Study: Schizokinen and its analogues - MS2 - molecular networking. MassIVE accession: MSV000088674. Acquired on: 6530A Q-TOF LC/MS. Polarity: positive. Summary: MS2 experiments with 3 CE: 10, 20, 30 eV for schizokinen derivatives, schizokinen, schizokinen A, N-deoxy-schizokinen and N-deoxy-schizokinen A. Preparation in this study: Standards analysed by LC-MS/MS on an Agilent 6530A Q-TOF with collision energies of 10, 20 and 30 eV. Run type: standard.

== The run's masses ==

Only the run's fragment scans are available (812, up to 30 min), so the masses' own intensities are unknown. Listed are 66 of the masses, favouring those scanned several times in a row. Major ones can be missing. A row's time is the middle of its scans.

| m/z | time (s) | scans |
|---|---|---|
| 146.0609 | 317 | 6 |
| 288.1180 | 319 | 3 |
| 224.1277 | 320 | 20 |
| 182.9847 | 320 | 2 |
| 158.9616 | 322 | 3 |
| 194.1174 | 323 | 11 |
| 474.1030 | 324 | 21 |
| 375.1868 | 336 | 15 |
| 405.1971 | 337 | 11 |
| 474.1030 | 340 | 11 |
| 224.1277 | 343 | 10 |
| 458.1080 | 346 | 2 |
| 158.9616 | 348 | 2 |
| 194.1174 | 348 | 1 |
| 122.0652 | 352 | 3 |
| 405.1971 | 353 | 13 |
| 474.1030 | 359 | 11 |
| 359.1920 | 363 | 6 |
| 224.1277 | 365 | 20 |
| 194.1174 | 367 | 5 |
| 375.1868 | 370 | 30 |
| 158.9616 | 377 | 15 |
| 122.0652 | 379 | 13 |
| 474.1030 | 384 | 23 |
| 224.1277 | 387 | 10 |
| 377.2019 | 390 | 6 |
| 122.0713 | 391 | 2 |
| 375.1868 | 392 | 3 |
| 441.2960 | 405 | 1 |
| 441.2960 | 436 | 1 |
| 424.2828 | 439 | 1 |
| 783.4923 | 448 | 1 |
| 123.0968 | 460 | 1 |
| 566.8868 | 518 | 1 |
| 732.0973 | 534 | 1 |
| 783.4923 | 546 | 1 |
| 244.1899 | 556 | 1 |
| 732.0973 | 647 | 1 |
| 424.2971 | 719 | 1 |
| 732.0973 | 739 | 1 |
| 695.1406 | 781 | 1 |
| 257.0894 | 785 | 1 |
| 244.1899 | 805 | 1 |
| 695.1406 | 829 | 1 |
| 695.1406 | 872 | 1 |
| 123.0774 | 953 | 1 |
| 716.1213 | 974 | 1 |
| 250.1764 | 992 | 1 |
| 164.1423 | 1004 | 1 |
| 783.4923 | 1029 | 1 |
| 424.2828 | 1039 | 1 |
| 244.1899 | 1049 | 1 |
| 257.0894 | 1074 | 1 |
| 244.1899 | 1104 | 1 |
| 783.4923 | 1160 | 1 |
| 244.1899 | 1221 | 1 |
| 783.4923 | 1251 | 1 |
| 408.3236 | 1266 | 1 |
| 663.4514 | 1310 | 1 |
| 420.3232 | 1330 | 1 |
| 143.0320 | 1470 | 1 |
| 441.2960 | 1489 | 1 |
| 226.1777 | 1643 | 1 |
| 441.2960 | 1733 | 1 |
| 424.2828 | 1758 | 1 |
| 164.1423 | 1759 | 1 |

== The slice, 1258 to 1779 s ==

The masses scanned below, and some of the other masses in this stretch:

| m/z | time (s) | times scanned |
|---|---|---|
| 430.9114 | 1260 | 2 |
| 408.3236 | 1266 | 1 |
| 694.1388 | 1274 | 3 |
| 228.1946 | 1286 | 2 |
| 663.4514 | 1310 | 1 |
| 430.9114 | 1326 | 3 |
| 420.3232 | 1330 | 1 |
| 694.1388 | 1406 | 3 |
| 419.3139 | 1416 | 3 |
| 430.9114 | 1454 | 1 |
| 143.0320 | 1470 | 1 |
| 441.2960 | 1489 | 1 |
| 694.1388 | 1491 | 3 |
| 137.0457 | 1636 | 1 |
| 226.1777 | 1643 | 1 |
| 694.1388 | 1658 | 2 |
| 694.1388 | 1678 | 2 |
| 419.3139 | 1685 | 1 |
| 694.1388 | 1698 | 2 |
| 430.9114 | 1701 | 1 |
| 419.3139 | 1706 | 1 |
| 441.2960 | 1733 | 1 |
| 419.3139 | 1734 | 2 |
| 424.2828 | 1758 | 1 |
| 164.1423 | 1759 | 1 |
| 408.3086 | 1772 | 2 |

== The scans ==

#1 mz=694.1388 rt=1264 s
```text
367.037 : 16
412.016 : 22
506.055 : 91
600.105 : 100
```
Best ion formula, uncertain: C36H31N3O6P3+. A better scan would help confirm this.

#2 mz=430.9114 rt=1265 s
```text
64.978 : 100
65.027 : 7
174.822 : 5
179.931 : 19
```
Likely salt cluster ion. Confidence 0.65.

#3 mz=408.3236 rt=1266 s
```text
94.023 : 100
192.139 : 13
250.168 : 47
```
Best ion formula, uncertain: C21H47NO4P+. Some main peaks are unassigned, so the spectrum may be mixed.

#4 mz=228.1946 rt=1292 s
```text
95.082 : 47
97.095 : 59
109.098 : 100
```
Best ion formula, uncertain: C13H26NO2+. A better scan would help confirm this. Some main peaks are unassigned, so the spectrum may be mixed.

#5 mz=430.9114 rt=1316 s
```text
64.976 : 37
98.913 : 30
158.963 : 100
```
Likely salt cluster ion. Confidence 0.65.

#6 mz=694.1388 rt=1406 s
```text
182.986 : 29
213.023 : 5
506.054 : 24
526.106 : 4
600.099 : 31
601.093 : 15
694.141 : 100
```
Best ion formula, uncertain: C36H31N3O6P3+. A better scan would help confirm this. Confidence 0.64.
Candidates for C36H30N3O6P3 [M+H]+, with the chance of each: c1ccc(OP2(Oc3ccccc3)=NP(Oc3ccccc3)(Oc3ccccc3)=NP(Oc3ccccc3)(Oc3ccccc3)=N2)cc1, p=25%; none of these, p=75%

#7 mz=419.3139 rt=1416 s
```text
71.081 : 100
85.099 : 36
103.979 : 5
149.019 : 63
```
Composition C26H43O4+; not identified further. Some main peaks are unassigned, so the spectrum may be mixed.

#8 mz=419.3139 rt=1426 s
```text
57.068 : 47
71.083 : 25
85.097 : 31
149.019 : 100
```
Composition C26H43O4+; not identified further. A better scan would help confirm this. Some main peaks are unassigned, so the spectrum may be mixed.

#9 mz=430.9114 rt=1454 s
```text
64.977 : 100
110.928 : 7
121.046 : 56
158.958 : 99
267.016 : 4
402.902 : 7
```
Likely salt cluster ion. Confidence 0.65.

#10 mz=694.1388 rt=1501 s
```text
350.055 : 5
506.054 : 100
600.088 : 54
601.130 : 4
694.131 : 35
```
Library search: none. Formula candidates: C33H28NO16+, score 0.78. If C33H28NO16+: assigned product ions: 601.130 C32H25O12+, 506.054 C21H16NO14+.

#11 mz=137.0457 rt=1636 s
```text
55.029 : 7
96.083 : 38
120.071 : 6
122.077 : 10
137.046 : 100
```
Best ion formula, uncertain: C5H5N4O+.

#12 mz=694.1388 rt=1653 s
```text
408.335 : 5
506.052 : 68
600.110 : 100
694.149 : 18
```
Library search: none. Formula candidates: C33H28NO16+, score 0.68. The first would be C33H24O16 as [M+NH4]+. If C33H28NO16+: peaks explained: 600.110 C31H22NO12+, 506.052 C21H16NO14+.

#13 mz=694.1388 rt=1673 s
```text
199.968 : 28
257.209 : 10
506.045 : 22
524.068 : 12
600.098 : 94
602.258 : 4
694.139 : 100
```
Tentatively c1ccc(OP2(Oc3ccccc3)=NP(Oc3ccccc3)(Oc3ccccc3)=NP(Oc3ccccc3)(Oc3ccccc3)=N2)cc1 (C36H30N3O6P3, [M+H]+). A better scan would help confirm this. Confidence 0.55.
Candidates for C36H30N3O6P3 [M+H]+, with the chance of each: c1ccc(OP2(Oc3ccccc3)=NP(Oc3ccccc3)(Oc3ccccc3)=NP(Oc3ccccc3)(Oc3ccccc3)=N2)cc1, p=55%; none of these, p=45%
Peak formulas, by exact mass: 694.139 C36H31N3O6P3+ precursor; 600.098 C30H25N3O5P3+ loss of C6H6O

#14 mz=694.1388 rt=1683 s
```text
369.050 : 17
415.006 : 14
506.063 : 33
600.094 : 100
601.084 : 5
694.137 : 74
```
Best ion formula, uncertain: C36H31N3O6P3+.

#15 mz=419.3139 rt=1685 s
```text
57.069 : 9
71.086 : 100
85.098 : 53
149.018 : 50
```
Best ion formula, uncertain: C26H43O4+. A better scan would help confirm this. Some main peaks are unassigned, so the spectrum may be mixed.

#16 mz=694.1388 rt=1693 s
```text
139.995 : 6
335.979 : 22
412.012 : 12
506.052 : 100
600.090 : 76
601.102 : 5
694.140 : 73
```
Best ion formula, uncertain: C36H31N3O6P3+. A better scan would help confirm this.

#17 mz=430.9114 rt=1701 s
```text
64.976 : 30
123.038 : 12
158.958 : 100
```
Likely salt cluster ion. Confidence 0.65.

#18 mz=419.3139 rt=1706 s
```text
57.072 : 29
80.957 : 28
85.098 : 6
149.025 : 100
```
Likely formula C26H42O4 ([M+H]+, ion C26H43O4+). Some main peaks are unassigned, so the spectrum may be mixed.

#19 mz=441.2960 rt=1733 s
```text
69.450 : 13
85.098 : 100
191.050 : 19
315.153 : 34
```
Best ion formula, uncertain: C26H42NaO4+. Some main peaks are unassigned, so the spectrum may be mixed.

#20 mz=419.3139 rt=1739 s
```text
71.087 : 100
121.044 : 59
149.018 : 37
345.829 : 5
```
Best ion formula, uncertain: C26H43O4+.

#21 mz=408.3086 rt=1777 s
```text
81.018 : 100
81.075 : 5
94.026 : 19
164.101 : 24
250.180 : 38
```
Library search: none. Formula candidates: C24H42NO4+, score 0.28.

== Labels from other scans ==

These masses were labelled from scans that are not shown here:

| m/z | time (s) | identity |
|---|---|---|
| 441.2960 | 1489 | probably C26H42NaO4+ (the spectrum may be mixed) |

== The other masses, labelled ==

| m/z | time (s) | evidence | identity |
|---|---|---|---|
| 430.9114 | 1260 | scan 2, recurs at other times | probably a salt cluster ion (perhaps background, or a peak's tail) |
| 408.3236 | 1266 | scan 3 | tentatively C21H47NO4P+ (the spectrum may be mixed) |
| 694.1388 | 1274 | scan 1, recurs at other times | tentatively C36H31N3O6P3+ (perhaps background, or a peak's tail) |
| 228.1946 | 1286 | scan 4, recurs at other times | tentatively C13H26NO2+ (the spectrum may be mixed) (perhaps background, or a peak's tail) |
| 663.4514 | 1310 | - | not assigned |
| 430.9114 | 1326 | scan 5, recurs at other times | probably a salt cluster ion (perhaps background, or a peak's tail) |
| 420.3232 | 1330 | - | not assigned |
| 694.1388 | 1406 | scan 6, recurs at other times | tentatively C36H31N3O6P3+ (perhaps background, or a peak's tail) |
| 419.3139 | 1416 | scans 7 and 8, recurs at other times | probably C26H43O4+ (the spectrum may be mixed) (perhaps background, or a peak's tail) |
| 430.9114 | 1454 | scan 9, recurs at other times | probably a salt cluster ion (perhaps background, or a peak's tail) |
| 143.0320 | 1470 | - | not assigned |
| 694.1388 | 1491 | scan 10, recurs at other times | not assigned (perhaps background, or a peak's tail) |
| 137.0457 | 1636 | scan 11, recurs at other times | tentatively C5H5N4O+ (perhaps background, or a peak's tail) |
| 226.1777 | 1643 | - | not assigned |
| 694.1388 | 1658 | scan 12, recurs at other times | not assigned (perhaps background, or a peak's tail) |
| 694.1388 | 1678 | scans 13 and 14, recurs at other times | tentatively c1ccc(OP2(Oc3ccccc3)=NP(Oc3ccccc3)(Oc3ccccc3)=NP(Oc3ccccc3)(Oc3ccccc3)=N2)cc1, C36H30N3O6P3 [M+H]+, usually a lab contaminant (perhaps background, or a peak's tail) |
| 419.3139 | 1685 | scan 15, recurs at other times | tentatively C26H43O4+ (the spectrum may be mixed) (perhaps background, or a peak's tail) |
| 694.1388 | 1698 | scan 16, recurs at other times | tentatively C36H31N3O6P3+ (perhaps background, or a peak's tail) |
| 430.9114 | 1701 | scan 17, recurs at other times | probably a salt cluster ion (perhaps background, or a peak's tail) |
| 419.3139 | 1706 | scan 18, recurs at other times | probably C26H42O4 [M+H]+ (the spectrum may be mixed) (perhaps background, or a peak's tail) |
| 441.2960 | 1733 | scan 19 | tentatively C26H42NaO4+ (the spectrum may be mixed) |
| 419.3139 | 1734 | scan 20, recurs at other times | tentatively C26H43O4+ (perhaps background, or a peak's tail) |
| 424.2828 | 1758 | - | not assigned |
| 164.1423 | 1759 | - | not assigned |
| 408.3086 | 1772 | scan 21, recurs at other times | not assigned (perhaps background, or a peak's tail) |